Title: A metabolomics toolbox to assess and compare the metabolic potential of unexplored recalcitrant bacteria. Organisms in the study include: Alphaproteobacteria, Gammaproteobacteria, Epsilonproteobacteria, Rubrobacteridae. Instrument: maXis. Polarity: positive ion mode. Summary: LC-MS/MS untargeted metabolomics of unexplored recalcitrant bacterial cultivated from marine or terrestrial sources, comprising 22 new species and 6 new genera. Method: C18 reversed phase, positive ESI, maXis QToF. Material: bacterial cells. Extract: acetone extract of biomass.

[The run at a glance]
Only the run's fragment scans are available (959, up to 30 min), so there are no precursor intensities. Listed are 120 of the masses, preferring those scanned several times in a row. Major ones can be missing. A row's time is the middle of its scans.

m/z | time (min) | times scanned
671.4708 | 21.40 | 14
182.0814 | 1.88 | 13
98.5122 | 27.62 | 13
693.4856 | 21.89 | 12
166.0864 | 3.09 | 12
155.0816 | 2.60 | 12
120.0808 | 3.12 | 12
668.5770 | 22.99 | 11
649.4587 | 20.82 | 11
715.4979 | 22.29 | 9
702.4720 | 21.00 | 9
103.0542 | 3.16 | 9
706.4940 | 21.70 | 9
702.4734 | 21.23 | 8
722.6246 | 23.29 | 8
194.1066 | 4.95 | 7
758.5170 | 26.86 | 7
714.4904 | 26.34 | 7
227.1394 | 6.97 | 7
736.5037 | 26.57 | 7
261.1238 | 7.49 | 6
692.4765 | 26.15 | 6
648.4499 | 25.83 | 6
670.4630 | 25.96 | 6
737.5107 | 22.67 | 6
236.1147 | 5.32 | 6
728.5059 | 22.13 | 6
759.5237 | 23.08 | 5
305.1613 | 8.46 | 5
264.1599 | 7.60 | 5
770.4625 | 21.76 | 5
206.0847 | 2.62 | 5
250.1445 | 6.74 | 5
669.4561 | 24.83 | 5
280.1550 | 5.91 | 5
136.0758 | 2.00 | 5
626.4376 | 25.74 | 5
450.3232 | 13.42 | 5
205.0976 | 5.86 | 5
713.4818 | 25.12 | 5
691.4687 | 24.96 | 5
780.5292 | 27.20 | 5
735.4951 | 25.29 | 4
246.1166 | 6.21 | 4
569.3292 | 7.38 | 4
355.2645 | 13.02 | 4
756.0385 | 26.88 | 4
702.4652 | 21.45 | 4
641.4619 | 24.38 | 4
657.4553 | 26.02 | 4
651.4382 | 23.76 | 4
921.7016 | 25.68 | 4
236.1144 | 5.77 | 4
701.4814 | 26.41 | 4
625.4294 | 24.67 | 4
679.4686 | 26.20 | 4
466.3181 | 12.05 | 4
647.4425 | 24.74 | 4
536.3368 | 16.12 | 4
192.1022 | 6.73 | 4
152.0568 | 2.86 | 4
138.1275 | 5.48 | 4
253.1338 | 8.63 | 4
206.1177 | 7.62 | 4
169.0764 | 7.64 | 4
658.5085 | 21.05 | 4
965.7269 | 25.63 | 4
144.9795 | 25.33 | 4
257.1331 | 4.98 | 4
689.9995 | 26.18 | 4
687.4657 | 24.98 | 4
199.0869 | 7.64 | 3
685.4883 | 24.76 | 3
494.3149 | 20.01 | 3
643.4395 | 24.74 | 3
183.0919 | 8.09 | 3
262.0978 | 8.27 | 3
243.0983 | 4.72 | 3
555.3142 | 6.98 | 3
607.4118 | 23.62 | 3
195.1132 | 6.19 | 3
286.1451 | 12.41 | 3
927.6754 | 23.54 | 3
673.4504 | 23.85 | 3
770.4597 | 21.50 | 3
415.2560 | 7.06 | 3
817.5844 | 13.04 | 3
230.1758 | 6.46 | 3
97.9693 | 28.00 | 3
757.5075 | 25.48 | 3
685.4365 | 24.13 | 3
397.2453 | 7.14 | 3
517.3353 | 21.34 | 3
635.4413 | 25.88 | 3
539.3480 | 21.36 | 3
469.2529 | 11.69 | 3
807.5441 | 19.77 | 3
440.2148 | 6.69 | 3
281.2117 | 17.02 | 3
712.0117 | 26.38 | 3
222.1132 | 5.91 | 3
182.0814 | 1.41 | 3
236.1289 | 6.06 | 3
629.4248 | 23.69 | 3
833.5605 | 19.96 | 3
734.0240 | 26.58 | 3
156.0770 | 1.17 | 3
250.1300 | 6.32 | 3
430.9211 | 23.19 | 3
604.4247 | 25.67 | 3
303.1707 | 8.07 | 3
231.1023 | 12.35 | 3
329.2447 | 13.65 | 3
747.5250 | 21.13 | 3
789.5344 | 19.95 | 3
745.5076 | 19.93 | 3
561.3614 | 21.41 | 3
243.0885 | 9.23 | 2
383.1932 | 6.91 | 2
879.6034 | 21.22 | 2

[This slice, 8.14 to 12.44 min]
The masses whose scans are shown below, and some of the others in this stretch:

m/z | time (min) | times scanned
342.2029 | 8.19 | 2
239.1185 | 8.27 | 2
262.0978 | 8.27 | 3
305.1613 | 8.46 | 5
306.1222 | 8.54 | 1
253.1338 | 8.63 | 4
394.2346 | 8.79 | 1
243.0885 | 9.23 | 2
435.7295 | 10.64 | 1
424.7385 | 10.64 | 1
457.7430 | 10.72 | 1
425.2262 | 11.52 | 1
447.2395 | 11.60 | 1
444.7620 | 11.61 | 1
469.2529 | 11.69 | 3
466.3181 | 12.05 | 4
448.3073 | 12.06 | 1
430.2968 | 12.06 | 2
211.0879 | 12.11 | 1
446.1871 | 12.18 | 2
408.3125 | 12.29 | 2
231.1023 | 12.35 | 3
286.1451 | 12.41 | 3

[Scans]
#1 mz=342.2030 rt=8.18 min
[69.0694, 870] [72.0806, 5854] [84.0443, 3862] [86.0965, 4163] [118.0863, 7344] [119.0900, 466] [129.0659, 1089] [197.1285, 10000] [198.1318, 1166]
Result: Composition C16H28N3O5+; not identified further.
Candidates, with the chance of each: 0.11 Glu-Ile-Val, CCC(C)C(NC(=O)C(N)CCC(=O)O)C(=O)NC(C(=O)O)C(C)C as [M+H-H2O]+; 0.09 CCC(C)C(NC(=O)C1CCC(=O)N1)C(=O)NC(C(=O)O)C(C)C as [M+H]+ (in silico); 0.80 something else
Peaks: 69.0694 C5H9+; 72.0806 C4H10N+; 84.0443 C4H6NO+; 86.0965 C5H12N+; 118.0863 C5H12NO2+; 129.0659 C5H9N2O2+; 197.1285 C10H17N2O2+

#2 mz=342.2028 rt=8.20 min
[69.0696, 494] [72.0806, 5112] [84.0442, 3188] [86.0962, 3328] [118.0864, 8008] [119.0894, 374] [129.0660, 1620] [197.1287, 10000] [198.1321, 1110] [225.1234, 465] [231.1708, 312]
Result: Composition C16H28N3O5+; not identified further.
Candidates, with the chance of each: 0.11 Glu-Ile-Val, CCC(C)C(NC(=O)C(N)CCC(=O)O)C(=O)NC(C(=O)O)C(C)C as [M+H-H2O]+; 0.09 CCC(C)C(NC(=O)C1CCC(=O)N1)C(=O)NC(C(=O)O)C(C)C as [M+H]+ (in silico); 0.80 something else
Peaks: 69.0696 C5H9+; 72.0806 C4H10N+; 84.0442 C4H6NO+; 86.0962 C5H12N+; 118.0864 C5H12NO2+; 129.0660 C5H9N2O2+; 197.1287 C10H17N2O2+; 225.1234 C11H17N2O3+

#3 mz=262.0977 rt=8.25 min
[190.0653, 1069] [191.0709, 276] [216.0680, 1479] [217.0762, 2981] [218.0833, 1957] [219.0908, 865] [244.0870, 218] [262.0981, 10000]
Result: C16H12N3O+; most likely C16H11N3O as [M+H]+. No structure assigned.
Candidates for C16H11N3O [M+H]+, with the chance of each: 0.25 10H-indolo[3,2-b]quinoline-11-carboxamide, NC(=O)c1c2ccccc2nc2c1[nH]c1ccccc12; 0.75 something else
Peaks: 190.0653 C14H8N+; 216.0680 C15H8N2+•; 217.0762 C15H9N2+; 218.0833 C15H10N2+•; 244.0870 C16H10N3+; 262.0981 precursor

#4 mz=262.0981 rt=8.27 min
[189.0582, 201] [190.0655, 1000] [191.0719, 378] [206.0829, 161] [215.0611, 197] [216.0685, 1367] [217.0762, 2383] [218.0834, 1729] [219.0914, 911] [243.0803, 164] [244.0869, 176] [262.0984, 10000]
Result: C16H12N3O+; most likely C16H11N3O as [M+H]+. No structure assigned.
Candidates for C16H11N3O [M+H]+, with the chance of each: 0.25 10H-indolo[3,2-b]quinoline-11-carboxamide, NC(=O)c1c2ccccc2nc2c1[nH]c1ccccc12; 0.75 something else
Peaks: 190.0655 C14H8N+; 216.0685 C15H8N2+•; 217.0762 C15H9N2+; 218.0834 C15H10N2+•; 219.0914 C15H11N2+; 244.0869 C16H10N3+; 262.0984 precursor

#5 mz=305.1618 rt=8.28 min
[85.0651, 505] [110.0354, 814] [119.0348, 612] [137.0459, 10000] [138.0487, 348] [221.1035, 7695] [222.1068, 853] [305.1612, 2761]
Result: C15H21N4O3+; most likely C15H20N4O3 as [M+H]+. No structure assigned.
Peaks: 85.0651 C5H9O+; 110.0354 C4H4N3O+; 119.0348 C5H3N4+; 137.0459 C5H5N4O+; 221.1035 C10H13N4O2+; 305.1612 precursor

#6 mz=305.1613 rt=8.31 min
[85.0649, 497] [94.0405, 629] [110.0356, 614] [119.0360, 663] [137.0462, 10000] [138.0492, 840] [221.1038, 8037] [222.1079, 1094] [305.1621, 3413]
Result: C15H21N4O3+; most likely C15H20N4O3 as [M+H]+. No structure assigned.
Peaks: 85.0649 C5H9O+; 94.0405 C4H4N3+; 110.0356 C4H4N3O+; 119.0360 C5H3N4+; 137.0462 C5H5N4O+; 221.1038 C10H13N4O2+; 305.1621 precursor

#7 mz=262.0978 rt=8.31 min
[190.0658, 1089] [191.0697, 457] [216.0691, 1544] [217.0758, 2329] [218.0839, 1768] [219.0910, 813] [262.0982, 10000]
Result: C16H12N3O+; most likely C16H11N3O as [M+H]+. No structure assigned.
Candidates for C16H11N3O [M+H]+, with the chance of each: 0.25 10H-indolo[3,2-b]quinoline-11-carboxamide, NC(=O)c1c2ccccc2nc2c1[nH]c1ccccc12; 0.75 something else
Peaks: 190.0658 C14H8N+; 216.0691 C15H8N2+•; 217.0758 C15H9N2+; 218.0839 C15H10N2+•; 219.0910 C15H11N2+; 262.0982 precursor

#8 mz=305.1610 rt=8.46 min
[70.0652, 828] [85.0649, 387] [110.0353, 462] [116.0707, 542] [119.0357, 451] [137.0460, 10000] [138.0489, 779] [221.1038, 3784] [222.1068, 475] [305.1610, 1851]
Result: C15H21N4O3+; most likely C15H20N4O3 as [M+H]+. No structure assigned.
Peaks: 70.0652 C4H8N+; 110.0353 C4H4N3O+; 116.0707 C5H10NO2+; 119.0357 C5H3N4+; 137.0460 C5H5N4O+; 221.1038 C10H13N4O2+; 305.1610 precursor

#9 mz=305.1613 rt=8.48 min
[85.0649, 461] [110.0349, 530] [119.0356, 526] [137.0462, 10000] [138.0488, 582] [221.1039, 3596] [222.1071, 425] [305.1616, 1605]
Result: C15H21N4O3+; most likely C15H20N4O3 as [M+H]+. No structure assigned.
Peaks: 85.0649 C5H9O+; 110.0349 C4H4N3O+; 119.0356 C5H3N4+; 137.0462 C5H5N4O+; 221.1039 C10H13N4O2+; 305.1616 precursor

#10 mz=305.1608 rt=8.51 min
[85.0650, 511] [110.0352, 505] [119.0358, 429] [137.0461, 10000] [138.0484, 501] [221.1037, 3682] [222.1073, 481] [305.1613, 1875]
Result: C15H21N4O3+; most likely C15H20N4O3 as [M+H]+. No structure assigned.
Peaks: 85.0650 C5H9O+; 110.0352 C4H4N3O+; 119.0358 C5H3N4+; 137.0461 C5H5N4O+; 221.1037 C10H13N4O2+; 305.1613 precursor

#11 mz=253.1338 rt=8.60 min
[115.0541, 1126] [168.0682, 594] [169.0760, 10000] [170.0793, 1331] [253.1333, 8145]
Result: C16H17N2O+; most likely C16H16N2O as [M+H]+. No structure assigned.
Peaks: 115.0541 C9H7+; 169.0760 C11H9N2+; 253.1333 precursor

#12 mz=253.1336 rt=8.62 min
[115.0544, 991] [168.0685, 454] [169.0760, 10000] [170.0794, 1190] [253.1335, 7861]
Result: C16H17N2O+; most likely C16H16N2O as [M+H]+. No structure assigned.
Peaks: 115.0544 C9H7+; 169.0760 C11H9N2+; 253.1335 precursor

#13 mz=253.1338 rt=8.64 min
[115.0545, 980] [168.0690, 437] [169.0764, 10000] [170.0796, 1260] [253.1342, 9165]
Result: C16H17N2O+; most likely C16H16N2O as [M+H]+. No structure assigned.
Peaks: 115.0545 C9H7+; 169.0764 C11H9N2+; 253.1342 precursor

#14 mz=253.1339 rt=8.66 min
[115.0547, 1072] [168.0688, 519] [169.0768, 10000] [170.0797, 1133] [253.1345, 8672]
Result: C16H17N2O+; most likely C16H16N2O as [M+H]+. No structure assigned.
Peaks: 115.0547 C9H7+; 169.0768 C11H9N2+; 253.1345 precursor

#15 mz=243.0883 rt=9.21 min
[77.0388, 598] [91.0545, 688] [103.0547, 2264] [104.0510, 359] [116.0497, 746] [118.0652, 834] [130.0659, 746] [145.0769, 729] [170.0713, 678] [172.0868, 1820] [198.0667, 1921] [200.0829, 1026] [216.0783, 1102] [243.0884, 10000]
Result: lumichrome, C12H10N4O2, [M+H]+, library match (level 2). SMILES Cc1cc2nc3[nH]c(=O)[nH]c(=O)c3nc2cc1C. (Pteridines and derivatives).
Peaks: 91.0545 C7H7+; 103.0547 C8H7+; 116.0497 C8H6N+; 118.0652 C8H8N+; 130.0659 C9H8N+; 145.0769 C9H9N2+; 170.0713 C10H8N3+; 172.0868 C10H10N3+; 198.0667 C11H8N3O+; 200.0829 C11H10N3O+; 216.0783 C11H10N3O2+; 243.0884 precursor

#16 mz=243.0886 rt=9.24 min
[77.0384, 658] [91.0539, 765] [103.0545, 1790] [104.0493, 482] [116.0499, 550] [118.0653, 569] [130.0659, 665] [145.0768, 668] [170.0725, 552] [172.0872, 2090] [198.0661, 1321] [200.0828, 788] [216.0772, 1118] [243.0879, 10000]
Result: Level 2: lumichrome | C12H10N4O2 | [M+H]+ | [nH]1c(=O)[nH]c(=O)c2nc3cc(C)c(C)cc3nc12. Class: Organoheterocyclic compounds > Pteridines and derivatives.
Peaks: 91.0539 C7H7+; 103.0545 C8H7+; 104.0493 C7H6N+; 116.0499 C8H6N+; 118.0653 C8H8N+; 130.0659 C9H8N+; 145.0768 C9H9N2+; 170.0725 C10H8N3+; 172.0872 C10H10N3+; 198.0661 C11H8N3O+; 200.0828 C11H10N3O+; 216.0772 C11H10N3O2+; 243.0879 precursor

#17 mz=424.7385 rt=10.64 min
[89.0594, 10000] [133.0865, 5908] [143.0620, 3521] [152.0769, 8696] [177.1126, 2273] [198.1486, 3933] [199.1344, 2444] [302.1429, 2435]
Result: Small ions: 133.0865 C6H13O3+, 89.0594 C4H9O2+. No formula scored well. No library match.

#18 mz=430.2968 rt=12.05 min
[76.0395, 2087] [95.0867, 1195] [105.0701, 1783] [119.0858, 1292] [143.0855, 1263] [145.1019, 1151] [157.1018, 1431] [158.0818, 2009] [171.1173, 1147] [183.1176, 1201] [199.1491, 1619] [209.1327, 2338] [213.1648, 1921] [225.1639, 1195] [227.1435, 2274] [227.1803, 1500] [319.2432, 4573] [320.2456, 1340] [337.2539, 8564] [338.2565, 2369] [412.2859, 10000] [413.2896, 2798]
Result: Composition C26H40NO4+; not identified further. Class: Steroids and steroid derivatives.
Peaks: 76.0395 C2H6NO2+; 95.0867 C7H11+; 105.0701 C8H9+; 119.0858 C9H11+; 143.0855 C11H11+; 145.1019 C11H13+; 157.1018 C12H13+; 158.0818 C7H12NO3+; 171.1173 C13H15+; 183.1176 C14H15+; 199.1491 C15H19+; 209.1327 C16H17+; 213.1648 C16H21+; 225.1639 C17H21+; 227.1435 C16H19O+; 227.1803 C17H23+; 319.2432 C24H31+; 337.2539 C24H33O+; 412.2859 C26H38NO3+

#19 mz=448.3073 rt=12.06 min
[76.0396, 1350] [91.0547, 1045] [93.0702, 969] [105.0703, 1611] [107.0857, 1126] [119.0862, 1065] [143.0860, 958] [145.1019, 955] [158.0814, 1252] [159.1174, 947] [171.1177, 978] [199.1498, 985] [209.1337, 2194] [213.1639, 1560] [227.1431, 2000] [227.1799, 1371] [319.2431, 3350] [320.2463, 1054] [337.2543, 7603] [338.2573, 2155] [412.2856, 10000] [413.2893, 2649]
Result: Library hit: glycocholic acid; C26H43NO6; [M+H-H2O]+; CC(CCC(=O)NCC(=O)O)C1CCC2C3C(O)CC4CC(O)CCC4(C)C3CC(O)C12C. A positional isomer or stereoisomer could give the same spectrum. Belongs to Lipids and lipid-like molecules > Steroids and steroid derivatives.
Peaks: 76.0396 C2H6NO2+; 91.0547 C7H7+; 93.0702 C7H9+; 105.0703 C8H9+; 107.0857 C8H11+; 119.0862 C9H11+; 143.0860 C11H11+; 145.1019 C11H13+; 158.0814 C7H12NO3+ (*C(C)CCC(=O)NCC(=O)O); 159.1174 C12H15+; 171.1177 C13H15+; 209.1337 C16H17+; 213.1639 C16H21+; 227.1431 C16H19O+; 227.1799 C17H23+; 319.2431 C24H31+; 337.2543 C24H33O+; 412.2856 C26H38NO3+

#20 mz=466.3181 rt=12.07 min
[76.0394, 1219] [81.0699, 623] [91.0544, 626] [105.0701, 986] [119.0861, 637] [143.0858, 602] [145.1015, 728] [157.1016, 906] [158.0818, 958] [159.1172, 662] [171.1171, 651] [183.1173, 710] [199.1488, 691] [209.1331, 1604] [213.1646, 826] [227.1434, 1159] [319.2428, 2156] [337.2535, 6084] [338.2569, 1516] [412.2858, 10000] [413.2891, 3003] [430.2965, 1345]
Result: Comes out with scan 19, and the two masses fit one molecule, C26H43NO6, as [M+H-H2O]+ there and [M+H]+ here. Level 2: glycocholic acid | C26H43NO6 | [M+H]+ | CC(CCC(=O)NCC(=O)O)C1CCC2C3C(O)CC4CC(O)CCC4(C)C3CC(O)C12C Isomers are not excluded. Belongs to Lipids and lipid-like molecules / Steroids and steroid derivatives.
Peaks: 76.0394 C2H6NO2+; 81.0699 C6H9+; 105.0701 C8H9+; 119.0861 C9H11+; 143.0858 C11H11+; 145.1015 C11H13+; 157.1016 C12H13+; 158.0818 C7H12NO3+ (*C(C)CCC(=O)NCC(=O)O); 159.1172 C12H15+; 171.1171 C13H15+; 183.1173 C14H15+; 199.1488 C15H19+; 209.1331 C16H17+; 213.1646 C16H21+; 227.1434 C16H19O+; 319.2428 C24H31+; 337.2535 C24H33O+; 412.2858 C26H38NO3+; 430.2965 C26H40NO4+

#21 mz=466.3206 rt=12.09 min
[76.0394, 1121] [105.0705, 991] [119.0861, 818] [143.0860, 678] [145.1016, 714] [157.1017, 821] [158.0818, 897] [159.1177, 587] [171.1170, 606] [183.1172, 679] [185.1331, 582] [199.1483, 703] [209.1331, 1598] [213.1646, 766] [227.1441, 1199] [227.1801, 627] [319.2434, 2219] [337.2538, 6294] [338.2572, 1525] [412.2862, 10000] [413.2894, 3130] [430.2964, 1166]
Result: Elutes with scan 19, and together they fit one molecule, C26H43NO6, as [M+H-H2O]+ there and [M+H]+ here. [M+H]+ of C26H43NO6, probably glycocholic acid, CC(CCC(=O)NCC(=O)O)C1CCC2C3C(O)CC4CC(O)CCC4(C)C3CC(O)C12C. Class: Steroids and steroid derivatives.
Candidates for C26H43NO6 [M+H]+, with the chance of each: 0.87 glycocholic acid, CC(CCC(=O)NCC(=O)O)C1CCC2C3C(O)CC4CC(O)CCC4(C)C3CC(O)C12C; 0.13 something else
Peaks: 76.0394 C2H6NO2+; 105.0705 C8H9+; 119.0861 C9H11+; 143.0860 C11H11+; 145.1016 C11H13+; 157.1017 C12H13+; 158.0818 C7H12NO3+ (*C(C)CCC(=O)NCC(=O)O); 159.1177 C12H15+; 171.1170 C13H15+; 183.1172 C14H15+; 185.1331 C14H17+; 199.1483 C15H19+; 209.1331 C16H17+; 213.1646 C16H21+; 227.1441 C16H19O+; 227.1801 C17H23+; 319.2434 C24H31+; 337.2538 C24H33O+; 412.2862 C26H38NO3+; 430.2964 C26H40NO4+

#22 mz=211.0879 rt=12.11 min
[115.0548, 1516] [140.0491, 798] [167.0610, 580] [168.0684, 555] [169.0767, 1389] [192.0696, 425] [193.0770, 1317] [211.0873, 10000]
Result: Tentatively 1-acetyl beta carboline, CC(=O)c1nccc2c1[nH]c1ccccc12 or a related isomer (C13H10N2O, [M+H]+).
Candidates for C13H10N2O [M+H]+, with the chance of each: 0.48 1-acetyl beta carboline, CC(=O)c1nccc2c1[nH]c1ccccc12; 0.06 1-(1H-perimidin-2-yl)ethanone, CC(=O)C1=Nc2cccc3cccc(c23)N1; 0.03 1-(9H-pyrido[3,4-b]indol-4-yl)ethanone, CC(=O)c1cncc2[nH]c3ccccc3c12; 0.43 something else
Peaks: 115.0548 C9H7+; 140.0491 C10H6N+; 167.0610 C11H7N2+; 168.0684 C11H8N2+•; 169.0767 C11H9N2+; 192.0696 C13H8N2+•; 193.0770 C13H9N2+; 211.0873 precursor

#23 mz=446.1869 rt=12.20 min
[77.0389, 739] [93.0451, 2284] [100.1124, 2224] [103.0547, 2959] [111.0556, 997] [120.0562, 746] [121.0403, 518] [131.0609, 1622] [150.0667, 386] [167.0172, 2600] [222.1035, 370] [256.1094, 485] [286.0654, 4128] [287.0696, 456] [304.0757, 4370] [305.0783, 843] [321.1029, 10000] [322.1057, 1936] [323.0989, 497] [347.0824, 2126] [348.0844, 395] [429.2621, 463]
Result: C21H28N5O4S+; most likely C21H27N5O4S as [M+H]+. No structure assigned. Class: Benzene and substituted derivatives.
Peaks: 77.0389 C6H5+; 93.0451 C5H5N2+; 100.1124 C6H14N+; 103.0547 C8H7+; 111.0556 C5H7N2O+; 120.0562 C6H6N3+; 121.0403 C6H5N2O+; 131.0609 C8H7N2+; 167.0172 C8H7O2S+; 286.0654 C14H12N3O2S+; 304.0757 C14H14N3O3S+; 321.1029 C14H17N4O3S+; 347.0824 C15H15N4O4S+

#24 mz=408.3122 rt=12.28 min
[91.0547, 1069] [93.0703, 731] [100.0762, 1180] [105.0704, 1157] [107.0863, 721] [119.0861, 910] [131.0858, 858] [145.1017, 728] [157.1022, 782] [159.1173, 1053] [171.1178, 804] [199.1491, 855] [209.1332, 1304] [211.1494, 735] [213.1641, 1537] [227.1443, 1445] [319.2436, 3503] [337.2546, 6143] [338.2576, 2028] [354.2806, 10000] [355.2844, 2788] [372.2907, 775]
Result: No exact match. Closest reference: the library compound, CC(CCC(=O)OCCN)C1CCC2C3C(O)CC4CC(O)CCC4(C)C3CC(O)C12C ([M+H]+ 452.3370), shifted by -44.0262 (-C2H4O). Formula C24H41NO4, [M+H]+. The formula is firmer than the structure.
Peaks: 93.0703 C7H9+; 100.0762 C5H10NO+; 105.0704 C8H9+; 107.0863 C8H11+; 119.0861 C9H11+; 131.0858 C10H11+; 157.1022 C12H13+; 159.1173 C12H15+; 171.1178 C13H15+; 199.1491 C15H19+; 209.1332 C16H17+; 211.1494 C16H19+; 213.1641 C16H21+; 319.2436 C24H31+; 337.2546 C24H33O+; 354.2806 C24H36NO+; 372.2907 C24H38NO2+

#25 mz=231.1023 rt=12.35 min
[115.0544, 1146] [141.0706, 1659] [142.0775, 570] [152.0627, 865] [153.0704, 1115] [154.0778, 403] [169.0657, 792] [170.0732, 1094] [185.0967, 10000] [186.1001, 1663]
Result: C14H15O3+; most likely C14H14O3 as [M+H]+. No structure assigned. Class: Naphthalenes.
Peaks: 115.0544 C9H7+; 141.0706 C11H9+; 153.0704 C12H9+; 169.0657 C12H9O+; 170.0732 C12H10O+•; 185.0967 C13H13O+

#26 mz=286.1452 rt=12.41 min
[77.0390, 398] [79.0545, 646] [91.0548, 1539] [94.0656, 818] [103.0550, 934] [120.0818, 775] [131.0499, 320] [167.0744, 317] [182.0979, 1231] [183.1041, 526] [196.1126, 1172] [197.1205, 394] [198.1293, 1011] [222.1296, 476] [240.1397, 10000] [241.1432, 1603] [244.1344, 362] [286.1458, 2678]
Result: C17H20NO3+; most likely C17H19NO3 as [M+H]+. No structure assigned. Class: Phenylpropanoic acids.
Peaks: 79.0545 C6H7+; 91.0548 C7H7+; 94.0656 C6H8N+; 103.0550 C8H7+; 120.0818 C8H10N+; 182.0979 C13H12N+; 196.1126 C14H14N+; 198.1293 C14H16N+; 240.1397 C16H18NO+; 286.1458 precursor

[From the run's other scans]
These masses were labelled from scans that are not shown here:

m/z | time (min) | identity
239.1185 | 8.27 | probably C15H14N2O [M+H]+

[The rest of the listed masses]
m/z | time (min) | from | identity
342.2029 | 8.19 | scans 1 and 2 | C16H28N3O5+
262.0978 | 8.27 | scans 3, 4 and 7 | probably C16H11N3O [M+H]+
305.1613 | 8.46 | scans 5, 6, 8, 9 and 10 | probably C15H20N4O3 [M+H]+
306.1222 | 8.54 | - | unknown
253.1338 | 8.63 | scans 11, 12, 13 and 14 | probably C16H16N2O [M+H]+
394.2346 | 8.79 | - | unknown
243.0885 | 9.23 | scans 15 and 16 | putatively lumichrome, C12H10N4O2 [M+H]+
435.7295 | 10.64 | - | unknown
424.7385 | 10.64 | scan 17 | unknown
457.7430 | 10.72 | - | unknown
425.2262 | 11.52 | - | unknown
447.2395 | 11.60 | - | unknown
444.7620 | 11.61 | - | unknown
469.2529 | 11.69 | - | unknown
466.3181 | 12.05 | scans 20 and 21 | putatively glycocholic acid, C26H43NO6 [M+H]+
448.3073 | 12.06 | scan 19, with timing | probably [M+H-H2O]+ of the molecule that gives 466.3181 (putatively glycocholic acid)
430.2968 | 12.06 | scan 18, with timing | probably [M+H-2H2O]+ of the molecule that gives 466.3181 (putatively glycocholic acid)
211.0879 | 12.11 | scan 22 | tentatively 1-acetyl beta carboline or an isomer, C13H10N2O [M+H]+
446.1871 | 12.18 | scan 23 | probably C21H27N5O4S [M+H]+
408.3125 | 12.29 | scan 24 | probably C24H41NO4 [M+H]+
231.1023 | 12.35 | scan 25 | probably C14H14O3 [M+H]+
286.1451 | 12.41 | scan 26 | probably C17H19NO3 [M+H]+

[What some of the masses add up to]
- At 12.05 min, 3 masses probably come from one molecule, putatively glycocholic acid (C26H43NO6): 466.3181 [M+H]+, 448.3073 [M+H-H2O]+ and 430.2968 [M+H-2H2O]+.